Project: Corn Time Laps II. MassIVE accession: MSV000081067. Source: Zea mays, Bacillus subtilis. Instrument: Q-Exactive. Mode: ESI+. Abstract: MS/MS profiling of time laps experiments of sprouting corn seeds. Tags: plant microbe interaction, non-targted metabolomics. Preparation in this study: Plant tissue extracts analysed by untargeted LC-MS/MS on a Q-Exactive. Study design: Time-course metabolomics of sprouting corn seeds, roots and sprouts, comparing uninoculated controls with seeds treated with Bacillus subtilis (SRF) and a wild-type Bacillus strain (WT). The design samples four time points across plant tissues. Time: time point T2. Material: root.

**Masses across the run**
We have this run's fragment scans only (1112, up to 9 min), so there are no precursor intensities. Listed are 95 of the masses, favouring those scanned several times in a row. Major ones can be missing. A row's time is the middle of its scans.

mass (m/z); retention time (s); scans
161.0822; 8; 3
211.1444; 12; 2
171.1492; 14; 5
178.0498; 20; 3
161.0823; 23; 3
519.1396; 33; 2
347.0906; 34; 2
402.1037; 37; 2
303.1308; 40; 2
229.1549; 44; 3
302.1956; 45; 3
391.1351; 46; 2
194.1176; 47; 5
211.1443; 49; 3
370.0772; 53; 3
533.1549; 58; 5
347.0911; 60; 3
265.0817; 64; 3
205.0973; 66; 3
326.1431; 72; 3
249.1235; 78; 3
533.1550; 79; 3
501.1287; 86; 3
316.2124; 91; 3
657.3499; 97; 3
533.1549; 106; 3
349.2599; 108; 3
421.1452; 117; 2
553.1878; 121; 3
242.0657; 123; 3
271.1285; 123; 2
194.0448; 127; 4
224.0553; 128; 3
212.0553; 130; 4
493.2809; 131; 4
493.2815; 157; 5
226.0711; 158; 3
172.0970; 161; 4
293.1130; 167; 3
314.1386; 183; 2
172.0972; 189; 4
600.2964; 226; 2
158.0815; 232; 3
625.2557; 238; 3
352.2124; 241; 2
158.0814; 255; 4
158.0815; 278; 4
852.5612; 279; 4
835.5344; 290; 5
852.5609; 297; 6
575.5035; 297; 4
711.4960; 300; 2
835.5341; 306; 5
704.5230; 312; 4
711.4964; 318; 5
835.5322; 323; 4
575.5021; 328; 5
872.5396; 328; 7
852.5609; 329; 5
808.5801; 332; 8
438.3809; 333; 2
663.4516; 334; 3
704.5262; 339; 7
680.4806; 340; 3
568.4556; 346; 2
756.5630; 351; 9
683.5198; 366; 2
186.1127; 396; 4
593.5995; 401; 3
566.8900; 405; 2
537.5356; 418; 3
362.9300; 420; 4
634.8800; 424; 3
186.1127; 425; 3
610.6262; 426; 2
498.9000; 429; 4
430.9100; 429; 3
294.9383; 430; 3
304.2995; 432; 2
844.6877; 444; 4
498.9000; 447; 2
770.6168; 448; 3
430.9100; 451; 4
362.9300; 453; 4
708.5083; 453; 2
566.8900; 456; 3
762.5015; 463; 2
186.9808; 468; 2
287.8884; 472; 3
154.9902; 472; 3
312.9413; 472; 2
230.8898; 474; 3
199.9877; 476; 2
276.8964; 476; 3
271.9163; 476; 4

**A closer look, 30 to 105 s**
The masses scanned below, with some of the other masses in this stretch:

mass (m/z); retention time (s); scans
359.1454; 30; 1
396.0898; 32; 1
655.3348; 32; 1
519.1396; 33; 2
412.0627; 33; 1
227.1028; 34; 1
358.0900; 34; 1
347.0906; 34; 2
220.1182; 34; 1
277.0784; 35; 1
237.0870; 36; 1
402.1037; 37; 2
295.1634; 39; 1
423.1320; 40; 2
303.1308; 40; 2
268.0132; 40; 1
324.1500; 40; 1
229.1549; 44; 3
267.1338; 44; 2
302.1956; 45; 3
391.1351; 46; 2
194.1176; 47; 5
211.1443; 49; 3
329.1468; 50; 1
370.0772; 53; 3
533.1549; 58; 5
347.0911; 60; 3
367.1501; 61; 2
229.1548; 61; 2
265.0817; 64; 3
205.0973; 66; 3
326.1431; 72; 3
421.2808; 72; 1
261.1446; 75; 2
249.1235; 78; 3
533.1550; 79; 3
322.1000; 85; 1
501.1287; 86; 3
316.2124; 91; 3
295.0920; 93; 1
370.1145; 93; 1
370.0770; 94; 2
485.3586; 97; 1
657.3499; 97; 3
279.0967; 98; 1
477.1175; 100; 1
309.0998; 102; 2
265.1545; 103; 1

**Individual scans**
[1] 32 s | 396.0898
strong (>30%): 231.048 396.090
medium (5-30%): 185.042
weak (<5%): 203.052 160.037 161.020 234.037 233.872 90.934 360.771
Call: [M+Na]+ of C15H19NO10; probably DIMBOA + O-Hex, COc1ccc2c(c1)OC(OC1OC(CO)C(O)C(O)C1O)C(=O)N2O or a near isomer. Class: Organooxygen compounds.
Peaks: m/z 185.042 C6H10NaO5+; m/z 231.048 C7H12NaO7+; m/z 396.090 C15H19NNaO10+ (precursor)

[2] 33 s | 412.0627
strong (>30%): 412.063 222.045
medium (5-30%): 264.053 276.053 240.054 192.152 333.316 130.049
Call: Elutes with scan 1, and together they fit one molecule, C15H19NO10, as [M+Na]+ there and [M+K]+ here. Going by this scan only: Small ions: 130.049 C5H8NO3+. Formula candidates: C12H24NNaO7PS2+, score 0.15.

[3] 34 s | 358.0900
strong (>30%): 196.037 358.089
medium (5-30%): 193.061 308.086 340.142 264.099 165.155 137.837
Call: Tentative composition C13H21KNO8+. Another ion of the same compound would help confirm this.
Peaks: m/z 196.037 C7H11KNO3+; m/z 358.089 C13H21KNO8+ (precursor)

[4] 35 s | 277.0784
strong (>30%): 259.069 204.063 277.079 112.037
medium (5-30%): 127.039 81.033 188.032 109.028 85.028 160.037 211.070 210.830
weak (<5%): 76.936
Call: Losses from the precursor: H2O to 259.069. Small ions: 85.028 C4H5O2+.

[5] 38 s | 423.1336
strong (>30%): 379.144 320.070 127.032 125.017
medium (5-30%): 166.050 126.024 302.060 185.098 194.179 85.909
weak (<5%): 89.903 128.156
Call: Losses from the precursor: CO2 to 379.144. Formula candidates: C18H23N4O6S+, score 0.53. Top candidate: [M+H]+ of C18H22N4O6S. If C18H23N4O6S+: fragments: 379.144 C17H23N4O4S+, 320.070 C14H14N3O4S+, 302.060 C14H12N3O3S+, 166.050 C8H8NO3+, 127.032 C5H7N2S+, 125.017 C5H5N2S+.

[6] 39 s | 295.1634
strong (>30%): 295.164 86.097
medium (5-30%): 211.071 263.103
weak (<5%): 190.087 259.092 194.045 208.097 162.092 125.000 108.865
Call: Tentative composition C15H23N2O4+. Class: Carboxylic acids and derivatives.
Peaks: m/z 86.097 C5H12N+; m/z 190.087 C11H12NO2+; m/z 194.045 C9H8NO4+; m/z 211.071 C9H11N2O4+; m/z 295.164 C15H23N2O4+ (precursor)
Possible structures for C15H22N2O4 [M+H]+ (probability): H-Leu-Tyr-OH, CC(C)CC(N)C(=O)NC(Cc1ccc(O)cc1)C(=O)O (15%); Ile-Tyr, CCC(C)C(N)C(=O)NC(Cc1ccc(O)cc1)C(=O)O (5%); none of these (80%)

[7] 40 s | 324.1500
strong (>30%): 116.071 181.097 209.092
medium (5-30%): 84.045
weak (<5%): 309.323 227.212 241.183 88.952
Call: Small ions: 116.071 C5H10NO2+, 84.045 C4H6NO+. Possible markers: 84.045 (glutamate or glutamine fragment).

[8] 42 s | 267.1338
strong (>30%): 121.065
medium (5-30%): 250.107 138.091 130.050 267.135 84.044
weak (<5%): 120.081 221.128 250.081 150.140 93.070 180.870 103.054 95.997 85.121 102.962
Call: [M+H]+ of C13H18N2O4, probably gamma-glutamyltyramine, NC(CCC(=O)NCCc1ccc(O)cc1)C(=O)O. Class: Carboxylic acids and derivatives.
Peaks: m/z 84.044 C4H6NO+; m/z 120.081 C8H10N+; m/z 121.065 C8H9O+ (piece *CCc1ccc(O)cc1); m/z 130.050 C5H8NO3+ (piece *C(=O)CCC(N)C(=O)O); m/z 138.091 C8H12NO+ (piece *NCCc1ccc(O)cc1); m/z 250.107 C13H16NO4+; m/z 267.135 C13H19N2O4+ (precursor)
Possible structures for C13H18N2O4 [M+H]+ (probability): gamma-glutamyltyramine, NC(CCC(=O)NCCc1ccc(O)cc1)C(=O)O (72%); NC(=O)CCC(NCCc1ccc(O)cc1)C(=O)O (3%); none of these (25%)

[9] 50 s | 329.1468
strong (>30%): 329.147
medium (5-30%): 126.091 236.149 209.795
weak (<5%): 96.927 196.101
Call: Tentative composition C16H22N2NaO4+. A better scan would help confirm this.

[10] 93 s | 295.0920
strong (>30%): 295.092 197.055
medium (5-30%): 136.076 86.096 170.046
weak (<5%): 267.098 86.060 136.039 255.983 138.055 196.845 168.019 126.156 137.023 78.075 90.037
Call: Likely formula C13H14N2O6 ([M+H]+, ion C13H15N2O6+). A better scan would help confirm this.
Peaks: m/z 86.060 C4H8NO+; m/z 136.039 C7H6NO2+; m/z 136.076 C8H10NO+; m/z 137.023 C7H5O3+; m/z 138.055 C7H8NO2+; m/z 170.046 C7H8NO4+; m/z 197.055 C8H9N2O4+; m/z 267.098 C12H15N2O5+; m/z 295.092 C13H15N2O6+ (precursor)

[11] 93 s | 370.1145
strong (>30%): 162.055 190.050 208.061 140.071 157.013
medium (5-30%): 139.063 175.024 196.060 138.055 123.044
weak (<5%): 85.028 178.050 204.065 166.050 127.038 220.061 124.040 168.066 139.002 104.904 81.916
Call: Likely formula C16H19NO9 ([M+H]+, ion C16H20NO9+).
Peaks: m/z 85.028 C4H5O2+; m/z 123.044 C7H7O2+; m/z 138.055 C7H8NO2+; m/z 139.063 C7H9NO2+•; m/z 140.071 C7H10NO2+; m/z 157.013 C6H5O5+; m/z 162.055 C9H8NO2+; m/z 175.024 C6H7O6+; m/z 178.050 C9H8NO3+; m/z 190.050 C10H8NO3+; m/z 196.060 C9H10NO4+; m/z 208.061 C10H10NO4+

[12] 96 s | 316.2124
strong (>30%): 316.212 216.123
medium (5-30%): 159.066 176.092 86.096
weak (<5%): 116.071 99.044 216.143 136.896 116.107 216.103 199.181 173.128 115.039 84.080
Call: Tentatively COC(=O)CCC(=O)OCCN1C(C)(C)CC(O)CC1(C)C (C16H29NO5, [M+H]+).
Peaks: m/z 86.096 C5H12N+; m/z 99.044 C5H7O2+; m/z 116.071 C5H10NO2+; m/z 159.066 C7H11O4+; m/z 176.092 C7H14NO4+; m/z 216.123 C10H18NO4+; m/z 316.212 C16H30NO5+ (precursor)
Possible structures for C16H29NO5 [M+H]+ (probability): COC(=O)CCC(=O)OCCN1C(C)(C)CC(O)CC1(C)C (63%); C=C(CC(=O)OC)OOCCN1C(C)(C)CC(O)CC1(C)C (6%); COC(=O)CCC(=O)OCCN1C(C)(C)CCC(O)C1(C)C (3%); none of these (28%)

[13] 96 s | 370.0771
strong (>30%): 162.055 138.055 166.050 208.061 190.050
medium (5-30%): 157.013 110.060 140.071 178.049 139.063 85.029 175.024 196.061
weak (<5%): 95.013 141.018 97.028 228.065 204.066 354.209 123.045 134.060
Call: The ion is C15H16NO10+. A better scan would help confirm this.
Peaks: m/z 85.029 C4H5O2+; m/z 95.013 C5H3O2+; m/z 110.060 C6H8NO+; m/z 138.055 C7H8NO2+; m/z 139.063 C7H9NO2+•; m/z 140.071 C7H10NO2+; m/z 157.013 C6H5O5+; m/z 162.055 C9H8NO2+; m/z 166.050 C8H8NO3+; m/z 175.024 C6H7O6+; m/z 178.049 C9H8NO3+; m/z 190.050 C10H8NO3+; m/z 196.061 C9H10NO4+; m/z 208.061 C10H10NO4+

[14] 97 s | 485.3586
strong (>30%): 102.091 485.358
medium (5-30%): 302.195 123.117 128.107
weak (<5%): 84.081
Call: [M+H]+ of C26H48N2O6, probably CC1(C)CC(OC(=O)CCC(=O)OC2CC(C)(C)N(CCO)C(C)(C)C2)CC(C)(C)N1CCO. Class: Piperidines.
Peaks: m/z 102.091 C5H12NO+; m/z 123.117 C9H15+; m/z 128.107 C7H14NO+; m/z 302.195 C15H28NO5+ (piece *OC(=O)CCC(=O)OC1CC(C)(C)N(CCO)C(C)(C)C1); m/z 485.358 C26H49N2O6+ (precursor)
Possible structures for C26H48N2O6 [M+H]+ (probability): CC1(C)CC(OC(=O)CCC(=O)OC2CC(C)(C)N(CCO)C(C)(C)C2)CC(C)(C)N1CCO (72%); CCON1C(C)(C)CC(OC(=O)CCC(=O)OC2CC(C)(C)N(OCC)C(C)(C)C2)CC1(C)C (4%); none of these (24%)

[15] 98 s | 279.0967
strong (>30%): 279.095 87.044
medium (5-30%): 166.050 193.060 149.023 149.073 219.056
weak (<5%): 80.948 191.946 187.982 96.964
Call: Small ions: 87.044 C4H7O2+. Formula candidates: C13H15N2O5+, score 0.18.

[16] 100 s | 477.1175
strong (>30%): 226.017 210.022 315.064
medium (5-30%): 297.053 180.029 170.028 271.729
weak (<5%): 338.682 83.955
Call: Likely formula C18H24N2O11S ([M+H]+, ion C18H25N2O11S+).
Peaks: m/z 170.028 C7H8NO2S+; m/z 180.029 C8H6NO4+; m/z 210.022 C9H8NO3S+; m/z 226.017 C9H8NO4S+; m/z 297.053 C12H13N2O5S+; m/z 315.064 C12H15N2O6S+

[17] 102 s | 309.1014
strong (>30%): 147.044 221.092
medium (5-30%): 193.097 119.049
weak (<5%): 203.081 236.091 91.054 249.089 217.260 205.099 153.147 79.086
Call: Formula candidates: C13H17N4O3S+, score 0.73. Top candidate: [M+H]+ of C13H16N4O3S. If C13H17N4O3S+: fragment formulas: 221.092 C11H13N2O3+, 193.097 C10H13N2O2+, 147.044 C9H7O2+, 119.049 C8H7O+.

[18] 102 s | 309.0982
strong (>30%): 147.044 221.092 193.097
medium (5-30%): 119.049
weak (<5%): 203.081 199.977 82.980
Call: Formula candidates: C16H13N4O3+, score 0.77. Top candidate: [M+H]+ of C16H12N4O3. If C16H13N4O3+: fragment formulas: 147.044 C9H7O2+, 119.049 C8H7O+.

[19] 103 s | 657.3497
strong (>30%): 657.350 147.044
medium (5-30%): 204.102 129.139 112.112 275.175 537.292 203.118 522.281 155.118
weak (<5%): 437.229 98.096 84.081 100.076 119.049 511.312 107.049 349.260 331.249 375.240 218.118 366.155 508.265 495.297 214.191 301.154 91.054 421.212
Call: Tentative composition C34H49N4O9+.
Peaks: m/z 84.081 C5H10N+; m/z 98.096 C6H12N+; m/z 100.076 C5H10NO+; m/z 112.112 C7H14N+; m/z 119.049 C8H7O+; m/z 129.139 C7H17N2+; m/z 147.044 C9H7O2+; m/z 155.118 C8H15N2O+; m/z 203.118 C12H15N2O+; m/z 204.102 C12H14NO2+; m/z 275.175 C16H23N2O2+; m/z 437.229 C22H33N2O7+; m/z 522.281 C26H40N3O8+; m/z 537.292 C26H41N4O8+; m/z 657.350 C34H49N4O9+ (precursor)
Possible structures for C34H48N4O9 [M+H]+ (probability): O=C1CC(c2ccc(O)cc2)NCCCNCCCCN(C(=O)C=Cc2ccc(OC3OC(CO)C(O)C(O)C3O)cc2)CCCN1 (in silico) (11%); O=C1CC(c2ccc(OC3OC(CO)C(O)C(O)C3O)cc2)NCCCNCCCCN(C(=O)C=Cc2ccc(O)cc2)CCCN1 (in silico) (3%); none of these (86%)

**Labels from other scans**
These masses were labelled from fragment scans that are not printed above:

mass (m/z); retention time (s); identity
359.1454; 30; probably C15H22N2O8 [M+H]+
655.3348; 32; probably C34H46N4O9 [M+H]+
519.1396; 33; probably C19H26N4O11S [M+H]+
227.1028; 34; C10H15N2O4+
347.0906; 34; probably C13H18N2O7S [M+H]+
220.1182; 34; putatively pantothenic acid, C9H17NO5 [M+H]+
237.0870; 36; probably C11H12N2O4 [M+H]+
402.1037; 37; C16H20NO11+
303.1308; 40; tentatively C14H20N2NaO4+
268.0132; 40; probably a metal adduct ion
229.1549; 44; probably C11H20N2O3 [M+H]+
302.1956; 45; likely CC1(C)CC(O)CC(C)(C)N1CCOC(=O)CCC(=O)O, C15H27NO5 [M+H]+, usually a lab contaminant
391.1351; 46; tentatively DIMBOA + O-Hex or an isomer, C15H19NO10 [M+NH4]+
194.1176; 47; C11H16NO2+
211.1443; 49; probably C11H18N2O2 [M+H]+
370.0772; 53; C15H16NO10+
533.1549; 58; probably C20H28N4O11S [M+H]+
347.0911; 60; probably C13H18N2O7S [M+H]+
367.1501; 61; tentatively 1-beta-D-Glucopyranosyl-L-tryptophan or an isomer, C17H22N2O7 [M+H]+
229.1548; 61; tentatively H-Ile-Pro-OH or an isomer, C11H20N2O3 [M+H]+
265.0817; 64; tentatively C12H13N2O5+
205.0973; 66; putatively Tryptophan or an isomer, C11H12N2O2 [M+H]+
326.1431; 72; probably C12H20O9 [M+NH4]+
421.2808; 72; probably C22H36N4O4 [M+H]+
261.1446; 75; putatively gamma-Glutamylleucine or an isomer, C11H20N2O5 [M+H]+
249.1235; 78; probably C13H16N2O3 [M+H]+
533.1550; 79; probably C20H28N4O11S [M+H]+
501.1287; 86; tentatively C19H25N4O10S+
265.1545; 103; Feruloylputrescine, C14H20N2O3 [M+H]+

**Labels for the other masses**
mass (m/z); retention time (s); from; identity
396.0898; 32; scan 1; likely DIMBOA + O-Hex or an isomer, C15H19NO10 [M+Na]+
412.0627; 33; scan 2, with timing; probably [M+K]+ of the molecule that gives 396.0898 (likely DIMBOA + O-Hex or an isomer)
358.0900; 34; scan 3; tentatively C13H21KNO8+
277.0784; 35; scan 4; unlabelled
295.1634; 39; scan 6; tentatively C15H23N2O4+
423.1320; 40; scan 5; unlabelled
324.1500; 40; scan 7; unlabelled
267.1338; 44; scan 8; likely gamma-glutamyltyramine, C13H18N2O4 [M+H]+
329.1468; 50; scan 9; tentatively C16H22N2NaO4+
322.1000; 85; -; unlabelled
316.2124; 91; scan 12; tentatively COC(=O)CCC(=O)OCCN1C(C)(C)CC(O)CC1(C)C, C16H29NO5 [M+H]+, usually a lab contaminant
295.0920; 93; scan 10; probably C13H14N2O6 [M+H]+
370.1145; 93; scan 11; probably C16H19NO9 [M+H]+
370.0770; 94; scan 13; probably C15H16NO10+
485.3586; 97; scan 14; likely CC1(C)CC(OC(=O)CCC(=O)OC2CC(C)(C)N(CCO)C(C)(C)C2)CC(C)(C)N1CCO, C26H48N2O6 [M+H]+, usually a lab contaminant
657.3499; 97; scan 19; tentatively C34H49N4O9+
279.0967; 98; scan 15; unlabelled
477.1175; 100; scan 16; probably C18H24N2O11S [M+H]+
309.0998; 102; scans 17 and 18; unlabelled

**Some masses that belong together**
- At 32 s, 2 masses probably come from one molecule, likely DIMBOA + O-Hex or an isomer (C15H19NO10): 396.0898 [M+Na]+ and 412.0627 [M+K]+.